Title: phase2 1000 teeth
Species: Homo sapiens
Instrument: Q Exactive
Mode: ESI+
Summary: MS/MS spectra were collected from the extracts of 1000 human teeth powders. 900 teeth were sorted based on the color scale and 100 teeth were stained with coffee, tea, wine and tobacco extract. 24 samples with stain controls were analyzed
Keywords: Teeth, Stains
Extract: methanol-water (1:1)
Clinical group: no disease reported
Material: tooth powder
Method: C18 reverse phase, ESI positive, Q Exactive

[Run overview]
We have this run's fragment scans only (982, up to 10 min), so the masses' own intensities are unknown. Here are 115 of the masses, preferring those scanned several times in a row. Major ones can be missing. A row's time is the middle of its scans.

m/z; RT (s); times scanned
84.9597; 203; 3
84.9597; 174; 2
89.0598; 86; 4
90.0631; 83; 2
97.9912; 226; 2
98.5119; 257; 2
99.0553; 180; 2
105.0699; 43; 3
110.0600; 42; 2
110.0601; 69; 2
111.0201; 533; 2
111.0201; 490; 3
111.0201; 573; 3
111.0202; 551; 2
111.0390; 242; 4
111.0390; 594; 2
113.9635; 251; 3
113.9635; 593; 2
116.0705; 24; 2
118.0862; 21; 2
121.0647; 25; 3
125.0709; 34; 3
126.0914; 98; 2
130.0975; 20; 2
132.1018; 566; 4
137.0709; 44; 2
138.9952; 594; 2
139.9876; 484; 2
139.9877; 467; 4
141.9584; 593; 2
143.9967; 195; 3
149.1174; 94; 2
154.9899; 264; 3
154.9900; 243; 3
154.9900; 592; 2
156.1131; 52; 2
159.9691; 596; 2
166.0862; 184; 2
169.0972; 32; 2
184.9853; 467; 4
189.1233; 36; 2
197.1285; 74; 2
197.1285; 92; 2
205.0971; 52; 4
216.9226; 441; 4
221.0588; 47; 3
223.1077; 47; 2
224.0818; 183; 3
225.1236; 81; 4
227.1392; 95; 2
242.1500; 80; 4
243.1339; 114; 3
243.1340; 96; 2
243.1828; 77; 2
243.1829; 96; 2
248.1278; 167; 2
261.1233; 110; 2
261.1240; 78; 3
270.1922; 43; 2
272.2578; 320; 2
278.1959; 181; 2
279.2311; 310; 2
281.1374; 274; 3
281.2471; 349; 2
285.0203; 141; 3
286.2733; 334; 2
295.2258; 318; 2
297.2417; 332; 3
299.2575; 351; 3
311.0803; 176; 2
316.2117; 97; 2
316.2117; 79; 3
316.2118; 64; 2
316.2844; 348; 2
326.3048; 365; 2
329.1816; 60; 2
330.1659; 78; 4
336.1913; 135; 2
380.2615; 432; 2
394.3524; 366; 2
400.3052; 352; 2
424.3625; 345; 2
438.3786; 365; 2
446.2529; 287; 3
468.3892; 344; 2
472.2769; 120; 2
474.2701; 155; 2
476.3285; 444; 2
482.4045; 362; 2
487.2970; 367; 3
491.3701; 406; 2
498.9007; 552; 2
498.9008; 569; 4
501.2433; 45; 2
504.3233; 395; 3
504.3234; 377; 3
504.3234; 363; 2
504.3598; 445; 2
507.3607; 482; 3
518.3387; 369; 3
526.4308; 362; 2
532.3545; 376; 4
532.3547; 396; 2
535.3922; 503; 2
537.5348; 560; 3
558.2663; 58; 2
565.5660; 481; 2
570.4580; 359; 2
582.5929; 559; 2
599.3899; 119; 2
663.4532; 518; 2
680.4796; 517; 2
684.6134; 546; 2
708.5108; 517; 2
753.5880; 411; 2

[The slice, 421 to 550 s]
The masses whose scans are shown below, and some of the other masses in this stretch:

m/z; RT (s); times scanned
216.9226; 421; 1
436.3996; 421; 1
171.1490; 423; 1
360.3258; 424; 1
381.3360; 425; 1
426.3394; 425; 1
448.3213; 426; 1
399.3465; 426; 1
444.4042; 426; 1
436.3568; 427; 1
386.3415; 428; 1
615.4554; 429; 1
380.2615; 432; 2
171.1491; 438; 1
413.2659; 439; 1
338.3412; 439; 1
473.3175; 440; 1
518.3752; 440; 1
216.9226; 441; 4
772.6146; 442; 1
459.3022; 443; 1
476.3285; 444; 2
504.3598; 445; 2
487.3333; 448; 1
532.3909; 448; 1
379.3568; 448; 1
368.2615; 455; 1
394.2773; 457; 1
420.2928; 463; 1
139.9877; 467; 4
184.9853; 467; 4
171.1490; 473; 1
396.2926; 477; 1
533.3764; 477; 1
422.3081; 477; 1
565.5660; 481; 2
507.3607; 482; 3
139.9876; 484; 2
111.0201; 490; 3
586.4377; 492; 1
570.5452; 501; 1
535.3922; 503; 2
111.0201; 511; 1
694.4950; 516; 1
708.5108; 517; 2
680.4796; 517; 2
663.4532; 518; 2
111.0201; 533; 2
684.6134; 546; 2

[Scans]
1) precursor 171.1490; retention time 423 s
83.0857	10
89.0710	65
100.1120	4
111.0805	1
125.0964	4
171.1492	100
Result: Ion C9H19N2O+, likely [M+H]+ of C9H18N2O; structure open. Estimated probability 0.92.
Fragment ions: 83.0857: C6H11+ loss of C3H8N2O; 89.0710: C3H9N2O+ loss of C6H10; 100.1120: C6H14N+ loss of C3H5NO; 125.0964: C8H13O+ loss of CH6N2; 171.1492: precursor
Possible structures for C9H18N2O [M+H]+ (probability): 2-amino-N-cyclohexylpropanamide, CC(N)C(=O)NC1CCCCC1: 8%; 2-(methylamino)-N-(1-methylcyclopentyl)acetamide, CNCC(=O)NC1(C)CCCC1: 4%; 1-Cyclohexyl-3-ethylurea, CCNC(=O)NC1CCCCC1: 4%; other: 84%

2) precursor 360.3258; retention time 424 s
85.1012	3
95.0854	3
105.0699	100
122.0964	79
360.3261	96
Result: Ion C24H42NO+, likely [M+H]+ of C24H41NO; structure open. Estimated probability 1.00. Likely class: Fatty Acyls.
Fragment ions: 105.0699: C8H9+; 122.0964: C8H12N+; 360.3261: precursor

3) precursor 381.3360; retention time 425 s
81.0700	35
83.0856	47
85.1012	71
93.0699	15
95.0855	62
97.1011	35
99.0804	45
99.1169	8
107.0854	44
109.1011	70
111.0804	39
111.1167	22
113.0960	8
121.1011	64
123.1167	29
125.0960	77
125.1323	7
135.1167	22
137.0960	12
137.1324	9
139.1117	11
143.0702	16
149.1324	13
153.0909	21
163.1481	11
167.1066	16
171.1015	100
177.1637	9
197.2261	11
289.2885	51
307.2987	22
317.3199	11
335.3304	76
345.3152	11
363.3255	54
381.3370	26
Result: Composition C24H45O3+; not identified further. Estimated probability 0.98.
Fragment ions: 81.0700: C6H9+; 83.0856: C6H11+; 85.1012: C6H13+; 93.0699: C7H9+; 95.0855: C7H11+; 97.1011: C7H13+; 99.0804: C6H11O+; 99.1169: C7H15+; 107.0854: C8H11+; 109.1011: C8H13+; 111.0804: C7H11O+; 111.1167: C8H15+; 113.0960: C7H13O+; 121.1011: C9H13+; 123.1167: C9H15+; 125.0960: C8H13O+; 125.1323: C9H17+; 135.1167: C10H15+; 137.0960: C9H13O+; 137.1324: C10H17+; 139.1117: C9H15O+; 143.0702: C7H11O3+; 149.1324: C11H17+; 153.0909: C9H13O2+; 163.1481: C12H19+; 167.1066: C10H15O2+; 171.1015: C9H15O3+; 177.1637: C13H21+; 197.2261: C14H29+ loss of C10H16O3; 289.2885: C21H37+ loss of C3H8O3; 307.2987: C21H39O+ loss of C3H6O2; 317.3199: C23H41+ loss of CH2O2 + H2O; 335.3304: C23H43O+ loss of CH2O2; 345.3152: C24H41O+ loss of 2 H2O; 363.3255: C24H43O2+ loss of H2O; 381.3370: precursor

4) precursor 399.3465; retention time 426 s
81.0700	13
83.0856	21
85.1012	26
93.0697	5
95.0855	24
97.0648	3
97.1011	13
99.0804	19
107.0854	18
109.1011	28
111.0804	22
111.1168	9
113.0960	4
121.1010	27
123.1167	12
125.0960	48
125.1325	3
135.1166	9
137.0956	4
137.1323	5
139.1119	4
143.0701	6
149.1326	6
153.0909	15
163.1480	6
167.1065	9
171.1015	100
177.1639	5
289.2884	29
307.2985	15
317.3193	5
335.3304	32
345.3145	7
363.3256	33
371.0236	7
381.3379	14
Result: Ion C24H47O4+, likely [M+H]+ of C24H46O4; structure open. Estimated probability 0.95.
Fragment ions: 81.0700: C6H9+; 83.0856: C6H11+; 85.1012: C6H13+; 93.0697: C7H9+; 95.0855: C7H11+; 97.1011: C7H13+; 99.0804: C6H11O+; 107.0854: C8H11+; 109.1011: C8H13+; 111.0804: C7H11O+; 111.1168: C8H15+; 121.1010: C9H13+; 123.1167: C9H15+; 125.0960: C8H13O+; 135.1166: C10H15+; 137.1323: C10H17+; 143.0701: C7H11O3+; 149.1326: C11H17+; 153.0909: C9H13O2+; 163.1480: C12H19+; 167.1065: C10H15O2+; 171.1015: C9H15O3+; 177.1639: C13H21+; 289.2884: C21H37+; 307.2985: C21H39O+ loss of C3H8O3; 317.3193: C23H41+; 335.3304: C23H43O+ loss of CH2O2 + H2O; 345.3145: C24H41O+ loss of 3 H2O; 363.3256: C24H43O2+ loss of 2 H2O

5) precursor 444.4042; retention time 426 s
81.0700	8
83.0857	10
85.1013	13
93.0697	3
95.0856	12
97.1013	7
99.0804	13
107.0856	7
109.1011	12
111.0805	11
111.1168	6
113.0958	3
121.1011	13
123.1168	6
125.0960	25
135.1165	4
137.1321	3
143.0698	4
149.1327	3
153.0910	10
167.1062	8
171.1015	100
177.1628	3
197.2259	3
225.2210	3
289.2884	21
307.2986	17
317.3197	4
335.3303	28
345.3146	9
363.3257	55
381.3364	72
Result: Ion C26H54NO4+, likely [M+NH4]+ of C26H50O4; structure open. Estimated probability 0.98.
Fragment ions: 81.0700: C6H9+; 83.0857: C6H11+; 85.1013: C6H13+; 95.0856: C7H11+; 97.1013: C7H13+; 99.0804: C6H11O+; 107.0856: C8H11+; 109.1011: C8H13+; 111.0805: C7H11O+; 111.1168: C8H15+; 121.1011: C9H13+; 123.1168: C9H15+; 125.0960: C8H13O+; 135.1165: C10H15+; 143.0698: C7H11O3+; 153.0910: C9H13O2+; 167.1062: C10H15O2+; 171.1015: C9H15O3+; 335.3303: C23H43O+; 345.3146: C24H41O+; 363.3257: C24H43O2+; 381.3364: C24H45O3+

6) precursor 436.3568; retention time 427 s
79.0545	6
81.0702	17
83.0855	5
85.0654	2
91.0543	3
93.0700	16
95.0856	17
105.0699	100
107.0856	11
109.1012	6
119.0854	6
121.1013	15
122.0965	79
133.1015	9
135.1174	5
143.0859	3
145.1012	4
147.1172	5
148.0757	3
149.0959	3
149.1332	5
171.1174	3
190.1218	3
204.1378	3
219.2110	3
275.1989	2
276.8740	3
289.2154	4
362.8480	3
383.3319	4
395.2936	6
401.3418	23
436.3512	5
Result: Ion C30H46NO+, likely [M+H]+ of C30H45NO; structure open. Estimated probability 0.96. Likely class: Fatty Acyls.
Fragment ions: 79.0545: C6H7+; 81.0702: C6H9+; 83.0855: C6H11+; 93.0700: C7H9+; 95.0856: C7H11+; 105.0699: C8H9+; 107.0856: C8H11+; 109.1012: C8H13+; 119.0854: C9H11+; 121.1013: C9H13+; 122.0965: C8H12N+; 133.1015: C10H13+; 135.1174: C10H15+; 147.1172: C11H15+; 149.1332: C11H17+

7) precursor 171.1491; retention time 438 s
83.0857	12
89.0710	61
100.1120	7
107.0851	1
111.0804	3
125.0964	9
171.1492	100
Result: Ion C9H19N2O+, likely [M+H]+ of C9H18N2O; structure open. Estimated probability 0.91.
Fragment ions: 83.0857: C6H11+ loss of C3H8N2O; 89.0710: C3H9N2O+ loss of C6H10; 100.1120: C6H14N+ loss of C3H5NO; 111.0804: C7H11O+ loss of C2H8N2; 125.0964: C8H13O+ loss of CH6N2; 171.1492: precursor
Possible structures for C9H18N2O [M+H]+ (probability): 2-amino-N-cyclohexylpropanamide, CC(N)C(=O)NC1CCCCC1: 8%; 2-(methylamino)-N-(1-methylcyclopentyl)acetamide, CNCC(=O)NC1(C)CCCC1: 4%; 1-Cyclohexyl-3-ethylurea, CCNC(=O)NC1CCCCC1: 4%; other: 84%

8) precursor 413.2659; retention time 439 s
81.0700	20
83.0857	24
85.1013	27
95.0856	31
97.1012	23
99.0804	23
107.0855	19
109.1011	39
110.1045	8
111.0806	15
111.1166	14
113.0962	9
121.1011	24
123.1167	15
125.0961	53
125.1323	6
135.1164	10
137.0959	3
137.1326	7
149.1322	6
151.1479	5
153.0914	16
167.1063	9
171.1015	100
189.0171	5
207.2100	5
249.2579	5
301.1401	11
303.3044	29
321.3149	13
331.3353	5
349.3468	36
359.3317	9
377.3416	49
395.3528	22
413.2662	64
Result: Ion formula probably C24H38NaO4+. Estimated probability 0.54.
Fragment ions: 81.0700: C6H9+; 83.0857: C6H11+; 85.1013: C6H13+; 95.0856: C7H11+; 97.1012: C7H13+; 99.0804: C6H11O+; 107.0855: C8H11+; 109.1011: C8H13+; 111.0806: C7H11O+; 111.1166: C8H15+; 113.0962: C7H13O+; 121.1011: C9H13+; 123.1167: C9H15+; 125.0961: C8H13O+; 125.1323: C9H17+; 135.1164: C10H15+; 137.1326: C10H17+; 149.1322: C11H17+; 151.1479: C11H19+; 153.0914: C9H13O2+; 167.1063: C10H15O2+; 171.1015: C9H15O3+; 207.2100: C15H27+; 249.2579: C18H33+ loss of C6H5NaO4; 301.1401: C16H22NaO4+ loss of C8H16; 413.2662: precursor

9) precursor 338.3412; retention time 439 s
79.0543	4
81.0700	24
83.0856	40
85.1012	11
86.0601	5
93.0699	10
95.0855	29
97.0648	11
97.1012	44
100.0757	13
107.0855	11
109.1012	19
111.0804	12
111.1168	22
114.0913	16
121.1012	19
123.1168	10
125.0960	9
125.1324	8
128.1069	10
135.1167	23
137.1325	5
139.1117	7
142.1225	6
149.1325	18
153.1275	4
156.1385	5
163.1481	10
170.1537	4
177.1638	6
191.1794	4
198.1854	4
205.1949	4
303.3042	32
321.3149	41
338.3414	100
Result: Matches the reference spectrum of FA 22:1 amide: C22H43NO, ion [M+H]+. (fatty acid amide).
Fragment ions: 81.0700: C6H9+; 83.0856: C6H11+; 85.1012: C6H13+; 86.0601: C4H8NO+; 93.0699: C7H9+; 95.0855: C7H11+; 97.0648: C6H9O+; 97.1012: C7H13+; 100.0757: C5H10NO+; 107.0855: C8H11+; 109.1012: C8H13+; 111.0804: C7H11O+; 111.1168: C8H15+; 114.0913: C6H12NO+; 121.1012: C9H13+; 123.1168: C9H15+; 125.0960: C8H13O+; 125.1324: C9H17+; 128.1069: C7H14NO+; 135.1167: C10H15+; 137.1325: C10H17+; 139.1117: C9H15O+ loss of C13H29N; 142.1225: C8H16NO+ loss of C14H28; 149.1325: C11H17+; 153.1275: C10H17O+ loss of C12H27N; 156.1385: C9H18NO+ loss of C13H26; 163.1481: C12H19+; 170.1537: C10H20NO+ loss of C12H24; 177.1638: C13H21+; 198.1854: C12H24NO+ loss of C10H20; 303.3042: C22H39+ loss of H2O + NH3; 321.3149: C22H41O+ loss of NH3; 338.3414: precursor

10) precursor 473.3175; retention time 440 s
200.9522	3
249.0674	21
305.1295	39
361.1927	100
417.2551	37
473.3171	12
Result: Ion C29H46O3P+, likely [M+H]+ of C29H45O3P; structure open. Estimated probability 0.92. Likely class: Benzene and substituted derivatives.
Fragment ions: 249.0674: C13H14O3P+; 305.1295: C17H22O3P+ loss of C12H24; 361.1927: C21H30O3P+ loss of C8H16; 417.2551: C25H38O3P+ loss of C4H8; 473.3171: precursor
Possible structures for C29H45O3P [M+H]+ (probability): CC(C)(C)c1ccc(OP(C)(=O)Oc2ccc(C(C)(C)C)cc2C(C)(C)C)c(C(C)(C)C)c1: 25%; bis(2,4-ditert-butylphenyl) methyl phosphite, COP(Oc1ccc(C(C)(C)C)cc1C(C)(C)C)Oc1ccc(C(C)(C)C)cc1C(C)(C)C: 14%; Cc1cc(C(C)(C)C)c(OP(O)Oc2ccc(C(C)(C)C)cc2C(C)(C)C)c(C(C)(C)C)c1: 11%; other: 50%

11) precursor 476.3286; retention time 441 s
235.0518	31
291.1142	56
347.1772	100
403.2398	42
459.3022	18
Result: [M+NH4]+ of C28H43O3P; best candidate, uncertain: bis(2,4-ditert-butylphenyl) hydrogen phosphite, CC(C)(C)c1ccc(OP(O)Oc2ccc(C(C)(C)C)cc2C(C)(C)C)c(C(C)(C)C)c1. Estimated probability 0.57. Likely class: Benzene and substituted derivatives.
Fragment ions: 235.0518: C12H12O3P+; 291.1142: C16H20O3P+ loss of C12H27N; 347.1772: C20H28O3P+ loss of C8H19N; 403.2398: C24H36O3P+ loss of C4H11N; 459.3022: C28H44O3P+ loss of NH3
Possible structures for C28H43O3P [M+NH4]+ (probability): bis(2,4-ditert-butylphenyl) hydrogen phosphite, CC(C)(C)c1ccc(OP(O)Oc2ccc(C(C)(C)C)cc2C(C)(C)C)c(C(C)(C)C)c1: 57%; other: 43%

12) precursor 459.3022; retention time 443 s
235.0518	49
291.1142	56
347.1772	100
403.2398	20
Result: Comes out with scan 11, and together they fit one molecule, C28H43O3P, as [M+NH4]+ there and [M+H]+ here. So this ion is probably C28H44O3P+.
Fragment ions: 235.0518: C12H12O3P+; 291.1142: C16H20O3P+ loss of C12H24; 347.1772: C20H28O3P+ loss of C8H16; 403.2398: C24H36O3P+ loss of C4H8
Possible structures for C28H43O3P [M+H]+ (probability): bis(2,4-ditert-butylphenyl) hydrogen phosphite, CC(C)(C)c1ccc(OP(O)Oc2ccc(C(C)(C)C)cc2C(C)(C)C)c(C(C)(C)C)c1: 49%; bis(3,5-ditert-butylphenyl) hydrogen phosphite, CC(C)(C)c1cc(OP(O)Oc2cc(C(C)(C)C)cc(C(C)(C)C)c2)cc(C(C)(C)C)c1: 3%; bis(3,4-ditert-butylphenyl) hydrogen phosphite, CC(C)(C)c1ccc(OP(O)Oc2ccc(C(C)(C)C)c(C(C)(C)C)c2)cc1C(C)(C)C: 3%; other: 45%

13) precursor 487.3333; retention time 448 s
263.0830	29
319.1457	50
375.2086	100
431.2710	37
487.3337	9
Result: Ion C30H48O3P+, likely [M+H]+ of C30H47O3P; structure open. Estimated probability 0.98. Likely class: Benzene and substituted derivatives.
Fragment ions: 263.0830: C14H16O3P+; 319.1457: C18H24O3P+ loss of C12H24; 375.2086: C22H32O3P+ loss of C8H16; 431.2710: C26H40O3P+ loss of C4H8; 487.3337: precursor
Possible structures for C30H47O3P [M+H]+ (probability): CCP(=O)(Oc1ccc(C(C)(C)C)cc1C(C)(C)C)Oc1ccc(C(C)(C)C)cc1C(C)(C)C (in silico): 8%; bis(2,4-ditert-butyl-6-methylphenyl) hydrogen phosphite, Cc1cc(C(C)(C)C)cc(C(C)(C)C)c1OP(O)Oc1c(C)cc(C(C)(C)C)cc1C(C)(C)C: 6%; bis(2,4-ditert-butylphenyl) ethyl phosphite, CCOP(Oc1ccc(C(C)(C)C)cc1C(C)(C)C)Oc1ccc(C(C)(C)C)cc1C(C)(C)C: 4%; bis(2,6-ditert-butyl-4-methylphenyl) hydrogen phosphite, Cc1cc(C(C)(C)C)c(OP(O)Oc2c(C(C)(C)C)cc(C)cc2C(C)(C)C)c(C(C)(C)C)c1: 4%; other: 78%

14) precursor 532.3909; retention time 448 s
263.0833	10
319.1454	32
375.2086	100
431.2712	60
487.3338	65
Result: Composition C32H55NO3P+; not identified further. Estimated probability 0.98. Likely class: Benzene and substituted derivatives.
Fragment ions: 263.0833: C14H16O3P+; 319.1454: C18H24O3P+; 375.2086: C22H32O3P+ loss of C10H23N; 431.2712: C26H40O3P+ loss of C6H15N; 487.3338: C30H48O3P+ loss of C2H7N

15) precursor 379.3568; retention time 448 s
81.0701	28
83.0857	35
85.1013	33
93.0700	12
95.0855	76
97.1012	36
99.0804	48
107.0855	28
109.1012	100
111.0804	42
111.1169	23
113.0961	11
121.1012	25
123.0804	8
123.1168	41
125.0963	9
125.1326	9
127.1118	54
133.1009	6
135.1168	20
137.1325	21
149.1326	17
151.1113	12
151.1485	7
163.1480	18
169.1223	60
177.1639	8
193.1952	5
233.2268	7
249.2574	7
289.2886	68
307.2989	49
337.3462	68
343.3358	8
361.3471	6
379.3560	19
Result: Composition C25H47O2+; not identified further. Estimated probability 0.98.
Fragment ions: 81.0701: C6H9+; 83.0857: C6H11+; 85.1013: C6H13+; 93.0700: C7H9+; 95.0855: C7H11+; 97.1012: C7H13+; 99.0804: C6H11O+; 107.0855: C8H11+; 109.1012: C8H13+; 111.0804: C7H11O+; 111.1169: C8H15+; 113.0961: C7H13O+; 121.1012: C9H13+; 123.0804: C8H11O+; 123.1168: C9H15+; 125.0963: C8H13O+; 125.1326: C9H17+; 127.1118: C8H15O+; 133.1009: C10H13+; 135.1168: C10H15+; 137.1325: C10H17+; 149.1326: C11H17+; 151.1113: C10H15O+; 151.1485: C11H19+; 163.1480: C12H19+; 169.1223: C10H17O2+; 177.1639: C13H21+; 193.1952: C14H25+ loss of C11H22O2; 233.2268: C17H29+ loss of C8H18O2; 249.2574: C18H33+ loss of C7H14O2; 289.2886: C21H37+ loss of C4H10O2; 307.2989: C21H39O+ loss of C4H8O; 337.3462: C23H45O+ loss of C2H2O; 343.3358: C25H43+ loss of 2 H2O; 361.3471: C25H45O+ loss of H2O; 379.3560: precursor

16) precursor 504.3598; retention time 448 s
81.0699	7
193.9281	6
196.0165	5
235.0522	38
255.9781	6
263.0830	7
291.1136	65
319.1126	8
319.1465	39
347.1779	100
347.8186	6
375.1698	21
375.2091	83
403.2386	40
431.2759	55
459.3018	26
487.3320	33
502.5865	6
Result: Appears at about the same time as scan 13, and the two masses fit one molecule, C30H47O3P, as [M+H]+ there and [M+NH4]+ here. So this ion is probably C30H51NO3P+.
Fragment ions: 81.0699: C6H9+; 196.0165: C8H7NO3P+; 235.0522: C12H12O3P+; 263.0830: C14H16O3P+; 291.1136: C16H20O3P+; 319.1465: C18H24O3P+ loss of C12H27N; 347.1779: C20H28O3P+ loss of C10H23N; 375.2091: C22H32O3P+ loss of C8H19N; 403.2386: C24H36O3P+ loss of C6H15N; 459.3018: C28H44O3P+ loss of C2H7N; 487.3320: C30H48O3P+ loss of NH3

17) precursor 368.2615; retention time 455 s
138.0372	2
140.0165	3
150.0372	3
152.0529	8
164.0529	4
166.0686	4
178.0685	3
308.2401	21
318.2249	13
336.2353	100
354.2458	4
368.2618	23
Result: Ion C21H38NO2S+, likely [M+H]+ of C21H37NO2S; structure open. Estimated probability 0.97. Likely class: Azoles.
Fragment ions: 152.0529: C8H10NS+; 166.0686: C9H12NS+; 308.2401: C19H34NS+ loss of C2H4O2; 318.2249: C20H32NS+; 336.2353: C20H34NOS+ loss of CH4O; 354.2458: C20H36NO2S+ loss of CH2; 368.2618: precursor
Possible structures for C21H37NO2S [M+H]+ (probability): CCCCCCCCCCCCCCCc1sc(C)nc1C(=O)OC (in silico): 15%; CCCCCCCCCCCCCCCCc1scnc1C(=O)OC (in silico): 6%; methyl 2-amino-5-pentadecylthiophene-3-carboxylate, CCCCCCCCCCCCCCCc1cc(C(=O)OC)c(N)s1: 4%; other: 75%

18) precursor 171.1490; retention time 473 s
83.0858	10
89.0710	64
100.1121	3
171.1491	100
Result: Ion C9H19N2O+, likely [M+H]+ of C9H18N2O; structure open. Estimated probability 0.93.
Fragment ions: 83.0858: C6H11+ loss of C3H8N2O; 89.0710: C3H9N2O+ loss of C6H10; 171.1491: precursor
Possible structures for C9H18N2O [M+H]+ (probability): 2-amino-N-cyclohexylpropanamide, CC(N)C(=O)NC1CCCCC1: 8%; 2-(methylamino)-N-(1-methylcyclopentyl)acetamide, CNCC(=O)NC1(C)CCCC1: 4%; 1-Cyclohexyl-3-ethylurea, CCNC(=O)NC1CCCCC1: 4%; other: 84%

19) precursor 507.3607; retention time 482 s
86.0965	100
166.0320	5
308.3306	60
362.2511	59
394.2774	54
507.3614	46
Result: Ion C29H51N2O3S+; neutral C29H50N2O3S, RDBE 6; structure open.
Fragment ions: 86.0965: C5H12N+; 166.0320: C8H8NOS+; 308.3306: C21H42N+ loss of C8H9NO3S; 362.2511: C22H36NOS+ loss of C7H15NO2; 394.2774: C23H40NO2S+ loss of C6H11NO; 507.3614: precursor

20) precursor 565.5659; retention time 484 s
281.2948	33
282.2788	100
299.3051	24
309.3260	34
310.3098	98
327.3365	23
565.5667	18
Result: Composition C36H73N2O2+; not identified further. Estimated probability 1.00. Likely class: Fatty Acyls.
Fragment ions: 281.2948: C18H37N2+; 282.2788: C18H36NO+; 299.3051: C18H39N2O+; 309.3260: C20H41N2+; 310.3098: C20H40NO+; 327.3365: C20H43N2O+; 565.5667: precursor

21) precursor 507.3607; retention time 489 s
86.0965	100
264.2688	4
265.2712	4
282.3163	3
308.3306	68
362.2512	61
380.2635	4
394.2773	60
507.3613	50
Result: C29H51N2O3S+ fits the precursor's mass; [M+H]+ of C29H50N2O3S. Structure not assigned.
Fragment ions: 86.0965: C5H12N+; 308.3306: C21H42N+ loss of C8H9NO3S; 362.2512: C22H36NOS+ loss of C7H15NO2; 394.2773: C23H40NO2S+ loss of C6H11NO; 507.3613: precursor

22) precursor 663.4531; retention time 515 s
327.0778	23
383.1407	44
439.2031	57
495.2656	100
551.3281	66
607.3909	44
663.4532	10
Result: Level 2: Tris(2,4-di-tert-butylphenyl)phosphate | C42H63O4P | [M+H]+ | CC(C)(C)c1ccc(OP(=O)(Oc2ccc(C(C)(C)C)cc2C(C)(C)C)Oc2ccc(C(C)(C)C)cc2C(C)(C)C)c(C(C)(C)C)c1. Class: Organic acids and derivatives / Organic phosphoric acids and derivatives.
Fragment ions: 383.1407: C22H24O4P+; 439.2031: C26H32O4P+; 495.2656: C30H40O4P+ loss of C12H24; 551.3281: C34H48O4P+ loss of C8H16; 607.3909: C38H56O4P+ loss of C4H8; 663.4532: precursor

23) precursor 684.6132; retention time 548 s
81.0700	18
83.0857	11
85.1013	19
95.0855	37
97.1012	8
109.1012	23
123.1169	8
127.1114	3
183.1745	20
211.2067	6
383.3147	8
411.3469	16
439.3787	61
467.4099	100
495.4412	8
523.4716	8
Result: Lipid: TG 38:0 (C41H78O6, [M+NH4]+).
Fragment ions: 81.0700: C6H9+; 83.0857: C6H11+; 85.1013: C6H13+; 95.0855: C7H11+; 97.1012: C7H13+; 109.1012: C8H13+; 123.1169: C9H15+; 183.1745: C12H23O+; 383.3147: C23H43O4+; 411.3469: C25H47O4+; 439.3787: C27H51O4+; 467.4099: C29H55O4+; 495.4412: C31H59O4+ loss of C10H23NO2; 523.4716: C33H63O4+ loss of C8H19NO2

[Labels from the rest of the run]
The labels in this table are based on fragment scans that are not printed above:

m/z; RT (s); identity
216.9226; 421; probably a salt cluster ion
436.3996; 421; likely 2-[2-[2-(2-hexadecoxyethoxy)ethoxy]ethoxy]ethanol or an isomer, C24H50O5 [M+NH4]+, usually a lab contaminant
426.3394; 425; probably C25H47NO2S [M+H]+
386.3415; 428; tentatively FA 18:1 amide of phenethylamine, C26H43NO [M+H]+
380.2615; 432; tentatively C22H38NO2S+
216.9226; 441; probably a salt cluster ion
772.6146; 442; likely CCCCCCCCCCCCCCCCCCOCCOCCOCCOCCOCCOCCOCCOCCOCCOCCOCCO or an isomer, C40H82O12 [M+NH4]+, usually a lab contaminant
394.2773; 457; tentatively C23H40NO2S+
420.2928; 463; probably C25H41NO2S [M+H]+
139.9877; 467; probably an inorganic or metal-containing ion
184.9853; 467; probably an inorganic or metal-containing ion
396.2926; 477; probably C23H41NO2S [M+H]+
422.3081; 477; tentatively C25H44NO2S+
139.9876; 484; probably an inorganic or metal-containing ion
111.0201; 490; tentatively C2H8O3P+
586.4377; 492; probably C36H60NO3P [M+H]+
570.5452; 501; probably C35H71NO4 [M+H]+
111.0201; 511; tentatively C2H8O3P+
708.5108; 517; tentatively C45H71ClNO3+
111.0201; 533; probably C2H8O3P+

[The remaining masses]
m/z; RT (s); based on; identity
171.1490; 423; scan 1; probably C9H18N2O [M+H]+
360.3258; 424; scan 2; probably C24H41NO [M+H]+
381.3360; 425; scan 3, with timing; probably [M+H-H2O]+ of the molecule that gives 399.3465 (C24H46O4)
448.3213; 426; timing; probably [M+Na]+ of the molecule that gives 426.3394 (C25H47NO2S)
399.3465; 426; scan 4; probably C24H46O4 [M+H]+
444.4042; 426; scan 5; probably C26H50O4 [M+NH4]+
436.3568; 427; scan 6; probably C30H45NO [M+H]+
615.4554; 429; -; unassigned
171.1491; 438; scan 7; probably C9H18N2O [M+H]+
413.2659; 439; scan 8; tentatively C24H38NaO4+
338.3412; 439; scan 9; putatively FA 22:1 amide, C22H43NO [M+H]+, usually a lab contaminant
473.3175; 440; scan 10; probably C29H45O3P [M+H]+
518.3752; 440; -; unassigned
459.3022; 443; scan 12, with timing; probably [M+H]+ of the molecule that gives 476.3285 (C28H43O3P), usually a lab contaminant
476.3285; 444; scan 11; tentatively bis(2,4-ditert-butylphenyl) hydrogen phosphite, C28H43O3P [M+NH4]+, usually a lab contaminant
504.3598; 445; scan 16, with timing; probably [M+NH4]+ of the molecule that gives 487.3333 (C30H47O3P)
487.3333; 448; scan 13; probably C30H47O3P [M+H]+
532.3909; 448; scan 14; C32H55NO3P+
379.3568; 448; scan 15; C25H47O2+
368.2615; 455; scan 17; probably C21H37NO2S [M+H]+
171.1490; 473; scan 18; probably C9H18N2O [M+H]+
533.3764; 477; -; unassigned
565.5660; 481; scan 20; C36H73N2O2+
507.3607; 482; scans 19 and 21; probably C29H50N2O3S [M+H]+
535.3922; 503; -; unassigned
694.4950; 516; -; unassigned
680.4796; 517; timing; probably [M+NH4]+ of the molecule that gives 663.4532 (putatively Tris(2,4-di-tert-butylphenyl)phosphate), usually a lab contaminant
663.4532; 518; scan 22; putatively Tris(2,4-di-tert-butylphenyl)phosphate, C42H63O4P [M+H]+, usually a lab contaminant
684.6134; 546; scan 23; TG 38:0, C41H78O6 [M+NH4]+

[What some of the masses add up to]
- At 425 s, 2 masses probably come from one molecule, C25H47NO2S: 426.3394 [M+H]+ and 448.3213 [M+Na]+.
- At 426 s, 2 masses probably come from one molecule, C24H46O4: 399.3465 [M+H]+ and 381.3360 [M+H-H2O]+.
- At 444 s, 2 masses probably come from one molecule, tentatively bis(2,4-ditert-butylphenyl) hydrogen phosphite (C28H43O3P), usually a lab contaminant: 476.3285 [M+NH4]+ and 459.3022 [M+H]+.
- At 448 s, 2 masses probably come from one molecule, C30H47O3P: 487.3333 [M+H]+ and 504.3598 [M+NH4]+.
- At 518 s, 2 masses probably come from one molecule, putatively Tris(2,4-di-tert-butylphenyl)phosphate (C42H63O4P), usually a lab contaminant: 663.4532 [M+H]+ and 680.4796 [M+NH4]+.